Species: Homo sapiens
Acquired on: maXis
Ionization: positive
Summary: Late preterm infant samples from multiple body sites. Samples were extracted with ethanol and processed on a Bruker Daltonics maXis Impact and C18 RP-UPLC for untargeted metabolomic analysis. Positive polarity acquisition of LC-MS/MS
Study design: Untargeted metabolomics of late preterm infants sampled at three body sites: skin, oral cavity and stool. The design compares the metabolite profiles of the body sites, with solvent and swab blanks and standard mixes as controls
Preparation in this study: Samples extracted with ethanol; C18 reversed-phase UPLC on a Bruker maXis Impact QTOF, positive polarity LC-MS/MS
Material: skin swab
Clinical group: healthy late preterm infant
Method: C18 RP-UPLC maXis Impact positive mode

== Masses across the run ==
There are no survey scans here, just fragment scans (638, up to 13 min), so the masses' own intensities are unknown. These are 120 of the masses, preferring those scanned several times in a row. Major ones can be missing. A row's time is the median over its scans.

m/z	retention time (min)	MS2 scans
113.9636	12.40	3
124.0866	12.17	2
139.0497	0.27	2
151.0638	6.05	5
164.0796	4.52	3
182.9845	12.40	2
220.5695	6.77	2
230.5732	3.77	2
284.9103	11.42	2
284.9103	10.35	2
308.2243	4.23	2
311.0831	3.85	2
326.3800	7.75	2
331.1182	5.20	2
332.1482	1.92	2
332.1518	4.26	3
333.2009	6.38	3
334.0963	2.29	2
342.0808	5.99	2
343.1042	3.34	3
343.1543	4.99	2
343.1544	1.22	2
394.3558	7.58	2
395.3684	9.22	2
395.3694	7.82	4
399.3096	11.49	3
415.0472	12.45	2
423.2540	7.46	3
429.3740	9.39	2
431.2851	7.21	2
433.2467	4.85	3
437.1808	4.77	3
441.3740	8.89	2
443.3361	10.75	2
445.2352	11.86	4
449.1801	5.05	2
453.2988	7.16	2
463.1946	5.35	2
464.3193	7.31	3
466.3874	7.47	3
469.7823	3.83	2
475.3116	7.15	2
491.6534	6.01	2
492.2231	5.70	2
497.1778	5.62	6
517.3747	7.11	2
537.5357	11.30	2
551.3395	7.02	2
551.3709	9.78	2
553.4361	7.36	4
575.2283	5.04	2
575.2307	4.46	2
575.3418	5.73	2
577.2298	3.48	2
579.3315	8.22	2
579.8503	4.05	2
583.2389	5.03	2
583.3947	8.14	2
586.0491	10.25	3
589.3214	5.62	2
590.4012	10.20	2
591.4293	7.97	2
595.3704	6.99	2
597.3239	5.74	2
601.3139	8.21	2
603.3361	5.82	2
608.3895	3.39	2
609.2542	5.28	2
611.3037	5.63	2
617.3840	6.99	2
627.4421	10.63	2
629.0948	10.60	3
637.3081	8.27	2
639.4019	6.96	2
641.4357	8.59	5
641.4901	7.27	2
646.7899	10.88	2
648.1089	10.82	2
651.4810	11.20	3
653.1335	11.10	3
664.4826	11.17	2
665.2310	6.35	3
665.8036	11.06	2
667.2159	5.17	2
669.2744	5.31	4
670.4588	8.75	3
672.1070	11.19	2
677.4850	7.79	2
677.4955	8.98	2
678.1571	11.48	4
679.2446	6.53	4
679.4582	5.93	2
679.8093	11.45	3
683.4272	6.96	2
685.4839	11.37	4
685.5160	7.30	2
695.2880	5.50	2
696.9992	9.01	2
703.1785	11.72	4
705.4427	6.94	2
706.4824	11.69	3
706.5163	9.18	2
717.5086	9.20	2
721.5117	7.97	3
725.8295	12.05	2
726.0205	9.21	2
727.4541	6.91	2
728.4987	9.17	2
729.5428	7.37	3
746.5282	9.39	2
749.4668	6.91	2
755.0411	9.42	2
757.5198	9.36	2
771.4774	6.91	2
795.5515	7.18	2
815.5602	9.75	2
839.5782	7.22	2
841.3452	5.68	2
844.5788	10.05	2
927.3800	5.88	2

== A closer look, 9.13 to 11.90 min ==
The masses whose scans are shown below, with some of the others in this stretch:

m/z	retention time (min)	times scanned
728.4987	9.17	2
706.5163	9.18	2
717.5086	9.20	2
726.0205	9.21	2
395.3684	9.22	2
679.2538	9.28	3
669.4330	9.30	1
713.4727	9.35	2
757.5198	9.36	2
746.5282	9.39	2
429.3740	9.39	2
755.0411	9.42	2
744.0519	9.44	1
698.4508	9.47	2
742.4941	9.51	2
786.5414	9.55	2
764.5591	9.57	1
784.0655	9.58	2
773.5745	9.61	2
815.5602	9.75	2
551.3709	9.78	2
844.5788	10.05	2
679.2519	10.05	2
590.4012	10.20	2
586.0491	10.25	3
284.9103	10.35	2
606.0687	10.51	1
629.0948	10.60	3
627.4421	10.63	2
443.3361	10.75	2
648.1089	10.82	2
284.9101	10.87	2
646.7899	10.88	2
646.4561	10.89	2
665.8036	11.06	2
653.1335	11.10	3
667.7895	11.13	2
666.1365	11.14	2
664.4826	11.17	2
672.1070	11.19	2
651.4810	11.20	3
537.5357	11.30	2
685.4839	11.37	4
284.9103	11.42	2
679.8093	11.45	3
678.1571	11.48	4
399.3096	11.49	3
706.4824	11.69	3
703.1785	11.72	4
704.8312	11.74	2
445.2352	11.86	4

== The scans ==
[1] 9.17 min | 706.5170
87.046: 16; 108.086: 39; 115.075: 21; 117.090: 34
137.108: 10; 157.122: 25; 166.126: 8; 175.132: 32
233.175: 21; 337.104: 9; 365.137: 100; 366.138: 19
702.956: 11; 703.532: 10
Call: Ion formula probably C41H73NO6P+. This ion alone may not settle the call.

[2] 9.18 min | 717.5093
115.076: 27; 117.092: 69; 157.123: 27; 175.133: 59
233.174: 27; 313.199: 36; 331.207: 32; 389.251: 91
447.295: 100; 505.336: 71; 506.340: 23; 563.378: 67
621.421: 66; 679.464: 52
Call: Candidate ion formulas, none certain: C39H74O9P+, score 0.31; C46H69O6+, score 0.19.

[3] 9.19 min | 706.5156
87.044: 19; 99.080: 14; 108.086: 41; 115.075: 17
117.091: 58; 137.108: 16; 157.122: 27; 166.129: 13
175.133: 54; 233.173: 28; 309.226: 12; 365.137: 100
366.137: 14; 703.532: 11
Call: Ion formula probably C41H73NO6P+. This ion alone may not settle the call.

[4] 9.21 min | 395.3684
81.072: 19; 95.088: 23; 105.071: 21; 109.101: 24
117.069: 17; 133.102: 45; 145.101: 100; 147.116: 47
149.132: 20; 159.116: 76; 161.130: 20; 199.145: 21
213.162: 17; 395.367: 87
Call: Ion formula probably C29H47+. Class: Steroids and steroid derivatives.
Candidates, with the chance of each:
  19% Ikshusterol, CCC(CCC(C)C1CCC2C3C(O)C=C4CC(O)CCC4(C)C3CCC12C)C(C)C as [M+H-2H2O]+
  4% Stigmast-4-ene-3,6-diol, CCC(CCC(C)C1CCC2C3CC(O)C4=CC(O)CCC4(C)C3CCC12C)C(C)C as [M+H-2H2O]+
  4% CCC(CCC(C)C1CCC2C3C=CC4=CC=CCC4(C)C3CCC12C)C(C)C as [M+H]+
  73% none of these
Peaks:
  81.072 C6H9+
  95.088 C7H11+
  105.071 C8H9+
  109.101 C8H13+
  117.069 C9H9+
  133.102 C10H13+
  145.101 C11H13+
  147.116 C11H15+
  149.132 C11H17+
  159.116 C12H15+
  213.162 C16H21+
  395.367 C29H47+ precursor

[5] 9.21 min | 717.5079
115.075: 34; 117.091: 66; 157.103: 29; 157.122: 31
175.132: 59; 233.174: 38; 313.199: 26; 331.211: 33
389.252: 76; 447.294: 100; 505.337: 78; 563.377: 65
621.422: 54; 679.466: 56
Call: Candidate ion formulas, none certain: C39H74O9P+, score 0.34; C46H69O6+, score 0.20.

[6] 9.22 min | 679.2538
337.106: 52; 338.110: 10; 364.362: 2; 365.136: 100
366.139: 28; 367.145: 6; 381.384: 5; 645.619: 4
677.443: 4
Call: Candidate ion formulas, none certain: C40H39O10+, score 0.30.

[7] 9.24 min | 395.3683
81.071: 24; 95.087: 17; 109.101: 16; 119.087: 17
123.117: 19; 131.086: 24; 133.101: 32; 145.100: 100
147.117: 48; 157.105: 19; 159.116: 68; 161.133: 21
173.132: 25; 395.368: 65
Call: Ion formula probably C29H47+. Class: Steroids and steroid derivatives.
Candidates, with the chance of each:
  19% Ikshusterol, CCC(CCC(C)C1CCC2C3C(O)C=C4CC(O)CCC4(C)C3CCC12C)C(C)C as [M+H-2H2O]+
  4% Stigmast-4-ene-3,6-diol, CCC(CCC(C)C1CCC2C3CC(O)C4=CC(O)CCC4(C)C3CCC12C)C(C)C as [M+H-2H2O]+
  4% CCC(CCC(C)C1CCC2C3C=CC4=CC=CCC4(C)C3CCC12C)C(C)C as [M+H]+
  73% none of these
Peaks:
  81.071 C6H9+
  95.087 C7H11+
  109.101 C8H13+
  119.087 C9H11+
  123.117 C9H15+
  131.086 C10H11+
  133.101 C10H13+
  145.100 C11H13+
  147.117 C11H15+
  159.116 C12H15+
  161.133 C12H17+
  173.132 C13H17+
  395.368 C29H47+ precursor

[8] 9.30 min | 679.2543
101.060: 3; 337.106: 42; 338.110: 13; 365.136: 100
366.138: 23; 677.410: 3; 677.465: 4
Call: Candidate ion formulas, none certain: C40H39O10+, score 0.13.

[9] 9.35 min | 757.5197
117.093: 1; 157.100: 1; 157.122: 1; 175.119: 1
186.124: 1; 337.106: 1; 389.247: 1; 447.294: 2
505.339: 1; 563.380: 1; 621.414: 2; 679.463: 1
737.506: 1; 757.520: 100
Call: Ion formula probably C42H75N2NaO6P+. This ion alone may not settle the call.
Peaks:
  117.093 C6H13O2+
  157.122 C9H17O2+
  186.124 C11H17NNa+
  447.294 C20H45N2NaO5P+
  757.520 C42H75N2NaO6P+ precursor

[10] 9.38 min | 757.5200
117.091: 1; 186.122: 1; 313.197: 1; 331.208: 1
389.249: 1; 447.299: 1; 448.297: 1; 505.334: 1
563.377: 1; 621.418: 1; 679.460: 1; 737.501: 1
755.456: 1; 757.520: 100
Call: Ion formula probably C42H75N2NaO6P+. This ion alone may not settle the call.

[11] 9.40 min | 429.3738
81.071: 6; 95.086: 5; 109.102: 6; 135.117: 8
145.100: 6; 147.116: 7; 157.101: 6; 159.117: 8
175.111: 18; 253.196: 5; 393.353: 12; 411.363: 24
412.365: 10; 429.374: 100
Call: Tentatively CCC(CCC(C)C1CCC2C3C(=O)C=C4CC(O)CCC4(C)C3CCC12C)C(C)C or a related isomer (C29H48O2, [M+H]+). Class: Steroids and steroid derivatives.
Candidates for C29H48O2 [M+H]+, with the chance of each:
  24% CCC(CCC(C)C1CCC2C3C(=O)C=C4CC(O)CCC4(C)C3CCC12C)C(C)C
  10% 6alpha-hydroxystigmast-4-en-3-one, CCC(CCC(C)C1CCC2C3CC(O)C4=CC(=O)CCC4(C)C3CCC12C)C(C)C
  5% CCC(CCC(C)C1CCC2C3C(C=O)=C4CC(O)CCC4(C)C3CCC12C)C(C)C
  61% none of these
Peaks:
  81.071 C6H9+
  95.086 C7H11+
  109.102 C8H13+
  135.117 C10H15+
  145.100 C11H13+
  147.116 C11H15+
  157.101 C12H13+
  159.117 C12H15+
  175.111 C12H15O+
  393.353 C29H45+
  411.363 C29H47O+
  429.374 C29H49O2+ precursor

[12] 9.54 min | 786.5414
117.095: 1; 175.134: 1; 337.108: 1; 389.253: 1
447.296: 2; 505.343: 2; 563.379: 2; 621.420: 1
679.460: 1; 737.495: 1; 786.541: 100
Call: Ion formula probably C44H78NNaO7P+. This ion alone may not settle the call.

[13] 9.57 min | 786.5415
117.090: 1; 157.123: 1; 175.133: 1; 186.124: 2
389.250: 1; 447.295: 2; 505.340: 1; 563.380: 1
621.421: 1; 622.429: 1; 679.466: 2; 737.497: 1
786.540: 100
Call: Ion formula probably C44H78NNaO7P+. This ion alone may not settle the call.
Peaks:
  117.090 C6H13O2+
  157.123 C9H17O2+
  175.133 C9H19O3+
  186.124 C11H17NNa+
  786.540 C44H78NNaO7P+ precursor

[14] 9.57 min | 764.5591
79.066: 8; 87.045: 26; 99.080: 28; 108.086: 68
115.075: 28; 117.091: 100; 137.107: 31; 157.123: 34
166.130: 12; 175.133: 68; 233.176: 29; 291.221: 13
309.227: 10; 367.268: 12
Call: A weak lead: PC O-36:6, C44H78NO7P, [M+H]+. This scan alone may not settle the call.
Peaks:
  87.045 C4H7O2+
  99.080 C6H11O+
  115.075 C6H11O2+
  117.091 C6H13O2+
  157.123 C9H17O2+
  175.133 C9H19O3+
  233.176 C12H25O4+

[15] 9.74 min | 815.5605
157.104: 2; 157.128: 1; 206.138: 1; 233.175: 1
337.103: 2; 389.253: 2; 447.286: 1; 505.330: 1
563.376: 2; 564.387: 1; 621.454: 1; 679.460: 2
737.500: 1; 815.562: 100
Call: Ion formula probably C46H81NaO8P+. This ion alone may not settle the call.

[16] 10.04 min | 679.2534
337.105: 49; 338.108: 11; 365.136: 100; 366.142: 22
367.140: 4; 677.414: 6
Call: Candidate ion formulas, none certain: C40H39O10+, score 0.13.

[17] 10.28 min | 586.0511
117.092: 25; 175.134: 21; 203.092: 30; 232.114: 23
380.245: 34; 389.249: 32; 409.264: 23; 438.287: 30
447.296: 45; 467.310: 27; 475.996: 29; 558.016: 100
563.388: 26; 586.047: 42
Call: Losses from the precursor: C2H4 to 558.016.

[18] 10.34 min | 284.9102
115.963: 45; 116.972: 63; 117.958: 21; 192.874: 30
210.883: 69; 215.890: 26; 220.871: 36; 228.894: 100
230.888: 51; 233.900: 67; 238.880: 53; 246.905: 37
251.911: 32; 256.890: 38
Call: Reads as inorganic or metal-containing ion.

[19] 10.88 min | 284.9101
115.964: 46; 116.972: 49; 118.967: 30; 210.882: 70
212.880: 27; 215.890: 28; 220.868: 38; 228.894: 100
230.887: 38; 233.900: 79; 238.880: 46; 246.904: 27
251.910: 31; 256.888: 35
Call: Reads as inorganic or metal-containing ion.

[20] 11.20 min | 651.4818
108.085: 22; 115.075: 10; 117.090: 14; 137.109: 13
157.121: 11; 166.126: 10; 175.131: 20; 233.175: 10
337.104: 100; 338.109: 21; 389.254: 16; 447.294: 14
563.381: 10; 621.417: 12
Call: By mass alone: 137.109 C8H13N2+.

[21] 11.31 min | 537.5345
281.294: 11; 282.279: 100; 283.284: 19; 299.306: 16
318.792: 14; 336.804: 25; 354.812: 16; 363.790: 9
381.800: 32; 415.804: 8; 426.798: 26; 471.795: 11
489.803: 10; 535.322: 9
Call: Tentatively N-[2-(hexadecanoylamino)ethyl]hexadecanamide, CCCCCCCCCCCCCCCC(=O)NCCNC(=O)CCCCCCCCCCCCCCC or a related isomer (C34H68N2O2, [M+H]+). Some main peaks are unassigned, so the spectrum may be mixed.

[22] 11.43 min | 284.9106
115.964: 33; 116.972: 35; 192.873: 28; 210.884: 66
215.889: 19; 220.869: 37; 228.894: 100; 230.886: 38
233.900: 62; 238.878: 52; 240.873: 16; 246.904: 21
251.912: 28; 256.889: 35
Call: Reads as inorganic or metal-containing ion.

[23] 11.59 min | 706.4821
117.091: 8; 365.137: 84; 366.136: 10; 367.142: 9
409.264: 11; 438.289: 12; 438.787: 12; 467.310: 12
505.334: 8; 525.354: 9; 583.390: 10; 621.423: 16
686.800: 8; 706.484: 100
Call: Candidate ion formulas, none certain: C40H69NO7P+, score 0.20.

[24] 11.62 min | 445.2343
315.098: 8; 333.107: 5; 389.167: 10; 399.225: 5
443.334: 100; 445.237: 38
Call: Ion formula probably C20H39NaO7P+. Some main peaks are unassigned, so the spectrum may be mixed.

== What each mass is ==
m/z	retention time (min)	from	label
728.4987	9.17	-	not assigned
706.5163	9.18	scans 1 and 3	tentatively C41H73NO6P+
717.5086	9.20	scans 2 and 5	not assigned
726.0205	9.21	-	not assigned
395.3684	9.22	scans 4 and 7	tentatively C29H47+
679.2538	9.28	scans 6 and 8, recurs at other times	not assigned (perhaps background, or a peak's tail)
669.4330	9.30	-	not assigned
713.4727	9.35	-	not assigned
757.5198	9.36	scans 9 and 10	tentatively C42H75N2NaO6P+
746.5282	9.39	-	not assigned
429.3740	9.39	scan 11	tentatively CCC(CCC(C)C1CCC2C3C(=O)C=C4CC(O)CCC4(C)C3CCC12C)C(C)C or an isomer, C29H48O2 [M+H]+
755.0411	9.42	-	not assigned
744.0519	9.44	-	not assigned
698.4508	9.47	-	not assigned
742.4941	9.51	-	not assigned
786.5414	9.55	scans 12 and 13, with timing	probably [M+Na]+ of the molecule that gives 764.5591 (tentatively PC O-36:6)
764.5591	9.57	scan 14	tentatively PC O-36:6, C44H78NO7P [M+H]+
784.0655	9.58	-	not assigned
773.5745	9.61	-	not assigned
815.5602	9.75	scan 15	tentatively C46H81NaO8P+
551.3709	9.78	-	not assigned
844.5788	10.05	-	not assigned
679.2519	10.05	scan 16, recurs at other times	not assigned (perhaps background, or a peak's tail)
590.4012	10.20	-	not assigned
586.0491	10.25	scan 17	not assigned
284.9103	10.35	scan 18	probably an inorganic or metal-containing ion
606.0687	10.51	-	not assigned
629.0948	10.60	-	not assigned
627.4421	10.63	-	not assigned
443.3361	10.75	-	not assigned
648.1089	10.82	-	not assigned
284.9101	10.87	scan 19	probably an inorganic or metal-containing ion
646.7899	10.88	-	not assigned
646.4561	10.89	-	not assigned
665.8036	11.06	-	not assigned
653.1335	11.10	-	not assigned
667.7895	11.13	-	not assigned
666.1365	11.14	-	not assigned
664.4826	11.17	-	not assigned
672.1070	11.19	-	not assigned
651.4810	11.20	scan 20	not assigned
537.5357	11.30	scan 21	tentatively N-[2-(hexadecanoylamino)ethyl]hexadecanamide or an isomer, C34H68N2O2 [M+H]+ (the spectrum may be mixed), usually a lab contaminant
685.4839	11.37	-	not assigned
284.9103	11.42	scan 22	probably an inorganic or metal-containing ion
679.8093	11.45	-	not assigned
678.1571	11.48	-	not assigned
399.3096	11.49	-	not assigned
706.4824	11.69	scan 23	not assigned
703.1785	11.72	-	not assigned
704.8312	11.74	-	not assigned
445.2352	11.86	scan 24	tentatively C20H39NaO7P+ (the spectrum may be mixed)

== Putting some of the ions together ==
- At 9.57 min, 2 masses probably come from one molecule, tentatively PC O-36:6 (C44H78NO7P): 764.5591 [M+H]+ and 786.5414 [M+Na]+.